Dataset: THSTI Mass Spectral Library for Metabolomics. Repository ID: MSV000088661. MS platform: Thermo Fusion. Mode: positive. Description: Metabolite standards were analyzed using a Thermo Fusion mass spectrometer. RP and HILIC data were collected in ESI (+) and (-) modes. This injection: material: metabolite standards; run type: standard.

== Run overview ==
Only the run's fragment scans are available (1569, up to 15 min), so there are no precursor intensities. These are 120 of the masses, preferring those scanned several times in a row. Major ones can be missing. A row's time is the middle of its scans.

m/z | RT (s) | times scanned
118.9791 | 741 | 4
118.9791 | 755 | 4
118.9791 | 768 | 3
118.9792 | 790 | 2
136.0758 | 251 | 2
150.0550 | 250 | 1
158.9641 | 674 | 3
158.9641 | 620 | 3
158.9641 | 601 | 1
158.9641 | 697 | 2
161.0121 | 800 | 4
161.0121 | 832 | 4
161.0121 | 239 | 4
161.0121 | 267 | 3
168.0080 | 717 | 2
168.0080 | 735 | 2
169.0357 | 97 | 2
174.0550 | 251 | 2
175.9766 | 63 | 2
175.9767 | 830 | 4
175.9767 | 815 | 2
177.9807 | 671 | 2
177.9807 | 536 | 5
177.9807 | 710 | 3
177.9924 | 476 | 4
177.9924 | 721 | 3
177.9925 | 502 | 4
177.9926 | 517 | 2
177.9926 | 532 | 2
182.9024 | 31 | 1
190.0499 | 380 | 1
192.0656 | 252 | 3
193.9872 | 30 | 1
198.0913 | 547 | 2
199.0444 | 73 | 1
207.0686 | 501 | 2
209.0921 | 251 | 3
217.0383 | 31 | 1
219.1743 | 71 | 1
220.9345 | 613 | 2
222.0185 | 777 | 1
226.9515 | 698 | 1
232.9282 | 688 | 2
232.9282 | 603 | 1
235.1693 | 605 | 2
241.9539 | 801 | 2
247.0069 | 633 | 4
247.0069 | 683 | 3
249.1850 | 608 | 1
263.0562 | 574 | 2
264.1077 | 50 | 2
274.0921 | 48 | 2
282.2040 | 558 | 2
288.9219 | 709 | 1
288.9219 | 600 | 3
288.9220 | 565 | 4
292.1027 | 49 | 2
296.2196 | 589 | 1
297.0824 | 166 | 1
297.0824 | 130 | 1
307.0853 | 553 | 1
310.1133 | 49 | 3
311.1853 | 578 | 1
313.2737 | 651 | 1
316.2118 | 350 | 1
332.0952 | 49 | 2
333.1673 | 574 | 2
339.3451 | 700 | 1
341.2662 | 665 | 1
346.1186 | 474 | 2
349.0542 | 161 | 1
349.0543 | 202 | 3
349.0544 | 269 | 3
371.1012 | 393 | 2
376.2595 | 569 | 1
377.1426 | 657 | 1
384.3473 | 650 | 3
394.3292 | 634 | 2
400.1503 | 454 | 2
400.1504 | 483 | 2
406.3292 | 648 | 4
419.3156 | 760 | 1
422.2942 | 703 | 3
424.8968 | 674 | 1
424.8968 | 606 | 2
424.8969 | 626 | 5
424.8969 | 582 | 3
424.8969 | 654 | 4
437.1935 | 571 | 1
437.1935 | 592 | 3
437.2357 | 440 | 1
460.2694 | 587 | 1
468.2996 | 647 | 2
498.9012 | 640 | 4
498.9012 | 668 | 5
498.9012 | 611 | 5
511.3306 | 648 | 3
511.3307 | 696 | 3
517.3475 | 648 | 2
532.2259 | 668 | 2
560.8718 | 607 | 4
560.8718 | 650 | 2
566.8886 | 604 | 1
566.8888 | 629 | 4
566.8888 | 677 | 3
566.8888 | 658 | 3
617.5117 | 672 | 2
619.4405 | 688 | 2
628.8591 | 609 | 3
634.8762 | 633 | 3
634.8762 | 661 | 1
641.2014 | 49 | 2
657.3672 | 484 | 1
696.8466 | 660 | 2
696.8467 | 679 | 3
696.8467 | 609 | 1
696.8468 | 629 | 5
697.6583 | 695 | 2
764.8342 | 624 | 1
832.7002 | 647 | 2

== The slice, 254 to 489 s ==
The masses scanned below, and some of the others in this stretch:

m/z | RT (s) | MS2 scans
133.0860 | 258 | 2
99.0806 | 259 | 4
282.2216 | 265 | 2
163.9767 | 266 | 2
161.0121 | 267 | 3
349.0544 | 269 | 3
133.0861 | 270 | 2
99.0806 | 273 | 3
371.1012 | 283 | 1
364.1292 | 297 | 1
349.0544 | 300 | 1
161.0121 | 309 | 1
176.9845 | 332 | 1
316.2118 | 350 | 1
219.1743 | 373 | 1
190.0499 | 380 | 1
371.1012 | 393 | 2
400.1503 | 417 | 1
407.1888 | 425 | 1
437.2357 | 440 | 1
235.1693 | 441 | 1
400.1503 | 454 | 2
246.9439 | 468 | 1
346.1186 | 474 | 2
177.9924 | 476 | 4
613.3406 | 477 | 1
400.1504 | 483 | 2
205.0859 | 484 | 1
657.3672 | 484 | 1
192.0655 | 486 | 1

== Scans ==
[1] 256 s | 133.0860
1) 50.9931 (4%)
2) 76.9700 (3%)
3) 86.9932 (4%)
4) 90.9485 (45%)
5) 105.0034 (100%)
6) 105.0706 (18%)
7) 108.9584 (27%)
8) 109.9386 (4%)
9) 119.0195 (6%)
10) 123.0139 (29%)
Best ion formula, uncertain: C6H13O3+. Much of the strong signal is not assigned to this ion.

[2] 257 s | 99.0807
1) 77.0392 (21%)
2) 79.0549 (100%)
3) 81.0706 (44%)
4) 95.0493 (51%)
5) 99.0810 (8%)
Mass differences fit H2O to 81.0706. Likely formula C6H10O ([M+H]+, ion C6H11O+).

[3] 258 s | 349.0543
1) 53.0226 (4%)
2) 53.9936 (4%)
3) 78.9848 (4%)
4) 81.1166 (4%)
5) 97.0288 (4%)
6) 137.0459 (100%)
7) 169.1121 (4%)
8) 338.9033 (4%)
[M+H]+ of C10H13N4O8P; best candidate, uncertain: Inosine-5'-monophosphate, O=c1nc[nH]c2c1ncn2C1OC(COP(=O)(O)O)C(O)C1O.
Structure candidates for C10H13N4O8P [M+H]+, most likely first:
  Inosine-5'-monophosphate, O=c1nc[nH]c2c1ncn2C1OC(COP(=O)(O)O)C(O)C1O (60%)
  inosine 3'-monophosphate, O=P(O)(O)OC1C(CO)OC(n2cnc3c(O)ncnc32)C1O (4%)
  Inosine 2'-phosphate, O=c1nc[nH]c2c1ncn2C1OC(CO)C(O)C1OP(=O)(O)O (4%)
  something else (32%)

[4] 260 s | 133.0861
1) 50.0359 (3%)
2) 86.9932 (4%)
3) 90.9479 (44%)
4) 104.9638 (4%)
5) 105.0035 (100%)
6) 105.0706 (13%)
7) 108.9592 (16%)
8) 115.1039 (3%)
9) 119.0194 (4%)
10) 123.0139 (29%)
Best ion formula, uncertain: C6H13O3+. Much of the strong signal is not assigned to this ion.

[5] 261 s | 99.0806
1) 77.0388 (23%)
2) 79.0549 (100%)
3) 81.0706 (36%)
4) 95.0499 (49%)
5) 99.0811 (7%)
Mass differences fit H2O to 81.0706. Likely formula C6H10O ([M+H]+, ion C6H11O+).

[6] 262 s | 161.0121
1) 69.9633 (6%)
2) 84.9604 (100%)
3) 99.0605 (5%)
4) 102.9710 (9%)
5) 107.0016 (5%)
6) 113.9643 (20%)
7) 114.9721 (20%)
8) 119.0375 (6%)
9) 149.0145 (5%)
Likely inorganic or metal-containing ion.

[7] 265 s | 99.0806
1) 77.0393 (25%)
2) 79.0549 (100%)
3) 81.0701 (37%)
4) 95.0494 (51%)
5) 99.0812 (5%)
Mass differences fit H2O to 81.0701. Likely formula C6H10O ([M+H]+, ion C6H11O+).

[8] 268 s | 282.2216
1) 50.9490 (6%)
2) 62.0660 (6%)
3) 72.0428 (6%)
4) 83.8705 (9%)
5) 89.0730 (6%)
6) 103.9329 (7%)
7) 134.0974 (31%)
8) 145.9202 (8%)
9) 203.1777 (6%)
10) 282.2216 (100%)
Likely formula C20H27N ([M+H]+, ion C20H28N+).

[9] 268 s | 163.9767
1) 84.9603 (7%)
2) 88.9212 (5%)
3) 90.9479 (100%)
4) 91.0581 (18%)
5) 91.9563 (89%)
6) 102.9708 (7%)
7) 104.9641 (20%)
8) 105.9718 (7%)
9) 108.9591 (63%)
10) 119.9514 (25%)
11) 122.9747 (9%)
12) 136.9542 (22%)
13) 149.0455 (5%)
Likely inorganic or metal-containing ion.

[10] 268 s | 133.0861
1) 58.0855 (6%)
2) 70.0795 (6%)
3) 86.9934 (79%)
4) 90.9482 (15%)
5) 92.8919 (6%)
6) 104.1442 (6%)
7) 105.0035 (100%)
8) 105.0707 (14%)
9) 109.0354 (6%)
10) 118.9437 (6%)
Best ion formula, uncertain: C6H13O3+. Much of the strong signal is not assigned to this ion.

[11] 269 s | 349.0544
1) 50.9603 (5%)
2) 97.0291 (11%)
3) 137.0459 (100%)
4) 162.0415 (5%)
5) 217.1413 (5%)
[M+H]+ of C10H13N4O8P; best candidate, uncertain: Inosine-5'-monophosphate, O=c1nc[nH]c2c1ncn2C1OC(COP(=O)(O)O)C(O)C1O.
Structure candidates for C10H13N4O8P [M+H]+, most likely first:
  Inosine-5'-monophosphate, O=c1nc[nH]c2c1ncn2C1OC(COP(=O)(O)O)C(O)C1O (59%)
  Inosine 2'-phosphate, O=c1nc[nH]c2c1ncn2C1OC(CO)C(O)C1OP(=O)(O)O (7%)
  O=P(O)(O)OCC1OC(n2cnc3nc(O)ncc32)C(O)C1O (5%)
  something else (29%)

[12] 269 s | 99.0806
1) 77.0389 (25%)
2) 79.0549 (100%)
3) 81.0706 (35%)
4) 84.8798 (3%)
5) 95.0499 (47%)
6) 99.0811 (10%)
Mass differences fit H2O to 81.0706. Likely formula C6H10O ([M+H]+, ion C6H11O+).

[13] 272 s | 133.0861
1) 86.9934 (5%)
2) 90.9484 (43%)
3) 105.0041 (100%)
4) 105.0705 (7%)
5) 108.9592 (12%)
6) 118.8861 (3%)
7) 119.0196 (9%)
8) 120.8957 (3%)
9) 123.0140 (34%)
Best ion formula, uncertain: C6H13O3+. Much of the strong signal is not assigned to this ion.

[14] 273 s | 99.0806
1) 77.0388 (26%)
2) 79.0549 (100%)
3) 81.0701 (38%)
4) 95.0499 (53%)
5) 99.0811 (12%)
Mass differences fit H2O to 81.0701. Likely formula C6H10O ([M+H]+, ion C6H11O+).

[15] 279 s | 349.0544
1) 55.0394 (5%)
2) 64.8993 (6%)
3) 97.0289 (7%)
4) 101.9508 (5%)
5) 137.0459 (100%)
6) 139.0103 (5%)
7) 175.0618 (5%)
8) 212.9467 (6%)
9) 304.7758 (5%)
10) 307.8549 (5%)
[M+H]+ of C10H13N4O8P; probably Inosine-5'-monophosphate, O=c1nc[nH]c2c1ncn2C1OC(COP(=O)(O)O)C(O)C1O or a near isomer.
Structure candidates for C10H13N4O8P [M+H]+, most likely first:
  Inosine-5'-monophosphate, O=c1nc[nH]c2c1ncn2C1OC(COP(=O)(O)O)C(O)C1O (30%)
  Inosine 2'-phosphate, O=c1nc[nH]c2c1ncn2C1OC(CO)C(O)C1OP(=O)(O)O (3%)
  something else (67%)

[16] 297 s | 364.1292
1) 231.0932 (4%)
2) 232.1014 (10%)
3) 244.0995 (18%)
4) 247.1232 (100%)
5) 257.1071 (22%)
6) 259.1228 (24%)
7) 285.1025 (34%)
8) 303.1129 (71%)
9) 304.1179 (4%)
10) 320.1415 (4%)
Ranked ion formulas (unconfirmed): C20H18N3O4+ 0.84. If right, neutral C20H17N3O4, [M+H]+. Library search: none.

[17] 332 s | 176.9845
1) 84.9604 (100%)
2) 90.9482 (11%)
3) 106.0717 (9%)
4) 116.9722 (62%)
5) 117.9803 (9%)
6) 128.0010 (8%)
Likely inorganic or metal-containing ion.

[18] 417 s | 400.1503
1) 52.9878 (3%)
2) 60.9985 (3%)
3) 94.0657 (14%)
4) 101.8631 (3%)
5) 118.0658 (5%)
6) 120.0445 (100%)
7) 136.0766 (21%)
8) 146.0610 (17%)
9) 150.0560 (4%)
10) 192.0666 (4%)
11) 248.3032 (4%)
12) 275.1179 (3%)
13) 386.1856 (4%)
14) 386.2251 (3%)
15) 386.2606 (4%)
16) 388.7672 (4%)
Best ion formula, uncertain: C20H22N3O6+.

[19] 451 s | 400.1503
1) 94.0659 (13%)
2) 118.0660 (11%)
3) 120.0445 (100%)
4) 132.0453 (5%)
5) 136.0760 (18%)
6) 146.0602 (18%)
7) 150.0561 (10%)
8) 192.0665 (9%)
Fragment formulas: 146.0602 C9H8NO+, 136.0760 C8H10NO+, 120.0445 C7H6NO+, 94.0659 C6H8N+. Best ion formula, uncertain: C20H22N3O6+.

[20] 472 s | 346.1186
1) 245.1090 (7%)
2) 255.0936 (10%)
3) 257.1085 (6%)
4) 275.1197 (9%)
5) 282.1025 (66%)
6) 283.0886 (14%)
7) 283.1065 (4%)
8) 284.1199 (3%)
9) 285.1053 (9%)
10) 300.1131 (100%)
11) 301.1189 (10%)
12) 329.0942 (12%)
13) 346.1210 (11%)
Mass differences fit CH2O2 to 300.1131, CH2O2 + H2O to 282.1025. Fragments: 300.1131 C19H14N3O+, 282.1025 C19H12N3+, 257.1085 C18H13N2+. Likely formula C20H15N3O3 ([M+H]+, ion C20H16N3O3+).

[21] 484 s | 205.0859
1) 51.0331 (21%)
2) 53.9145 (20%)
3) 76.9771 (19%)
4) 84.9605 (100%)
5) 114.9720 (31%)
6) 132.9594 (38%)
Best ion formula, uncertain: C12H13O3+. Much of the strong signal is not assigned to this ion.

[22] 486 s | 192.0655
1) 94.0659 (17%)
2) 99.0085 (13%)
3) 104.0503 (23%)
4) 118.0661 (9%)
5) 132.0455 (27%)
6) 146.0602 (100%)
Mass differences fit CH2O2 to 146.0602, C2H4O2 to 132.0455. Likely formula C10H9NO3 ([M+H]+, ion C10H10NO3+).

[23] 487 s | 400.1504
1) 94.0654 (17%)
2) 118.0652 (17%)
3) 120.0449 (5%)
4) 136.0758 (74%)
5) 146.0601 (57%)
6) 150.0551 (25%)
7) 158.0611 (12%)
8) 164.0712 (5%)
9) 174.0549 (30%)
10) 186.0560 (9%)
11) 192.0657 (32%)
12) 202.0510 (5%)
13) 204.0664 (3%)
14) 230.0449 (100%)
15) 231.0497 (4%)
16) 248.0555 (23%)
Comes out with scan 22, and together they fit one molecule, C10H9NO3, as [M+H]+ there and [2M+NH4]+ here. The ion is then C20H22N3O6+.

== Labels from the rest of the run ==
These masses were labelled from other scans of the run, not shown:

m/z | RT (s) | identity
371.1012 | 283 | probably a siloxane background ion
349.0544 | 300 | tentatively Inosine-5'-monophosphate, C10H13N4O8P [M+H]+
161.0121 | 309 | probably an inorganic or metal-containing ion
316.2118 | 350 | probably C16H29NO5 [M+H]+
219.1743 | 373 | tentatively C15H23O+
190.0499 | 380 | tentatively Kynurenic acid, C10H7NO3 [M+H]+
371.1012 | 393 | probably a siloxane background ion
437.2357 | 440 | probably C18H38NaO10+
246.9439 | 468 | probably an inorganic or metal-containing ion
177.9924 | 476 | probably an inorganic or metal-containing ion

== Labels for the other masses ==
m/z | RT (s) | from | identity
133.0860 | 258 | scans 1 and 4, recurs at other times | tentatively C6H13O3+ (the spectrum may be mixed) (perhaps background, or a peak's tail)
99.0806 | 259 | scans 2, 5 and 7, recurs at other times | probably C6H10O [M+H]+ (perhaps background, or a peak's tail)
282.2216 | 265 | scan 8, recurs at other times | probably C20H27N [M+H]+ (perhaps background, or a peak's tail)
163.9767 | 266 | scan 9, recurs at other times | probably an inorganic or metal-containing ion (perhaps background, or a peak's tail)
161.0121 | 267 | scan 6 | probably an inorganic or metal-containing ion
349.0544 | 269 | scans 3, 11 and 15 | likely Inosine-5'-monophosphate or an isomer, C10H13N4O8P [M+H]+
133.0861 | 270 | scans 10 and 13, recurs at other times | tentatively C6H13O3+ (the spectrum may be mixed) (perhaps background, or a peak's tail)
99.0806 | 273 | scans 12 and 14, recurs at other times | probably C6H10O [M+H]+ (perhaps background, or a peak's tail)
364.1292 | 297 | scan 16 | not assigned
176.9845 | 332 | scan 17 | probably an inorganic or metal-containing ion
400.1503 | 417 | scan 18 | tentatively C20H22N3O6+
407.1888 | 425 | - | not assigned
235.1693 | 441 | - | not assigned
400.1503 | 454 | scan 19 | tentatively C20H22N3O6+
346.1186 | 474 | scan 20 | probably C20H15N3O3 [M+H]+
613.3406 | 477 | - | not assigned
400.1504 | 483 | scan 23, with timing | probably [2M+NH4]+ of the molecule that gives 192.0655 (C10H9NO3)
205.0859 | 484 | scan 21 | tentatively C12H13O3+ (the spectrum may be mixed)
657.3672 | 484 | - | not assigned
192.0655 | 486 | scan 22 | probably C10H9NO3 [M+H]+

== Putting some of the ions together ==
- At 486 s, 2 masses probably come from one molecule, C10H9NO3: 192.0655 [M+H]+ and 400.1504 [2M+NH4]+.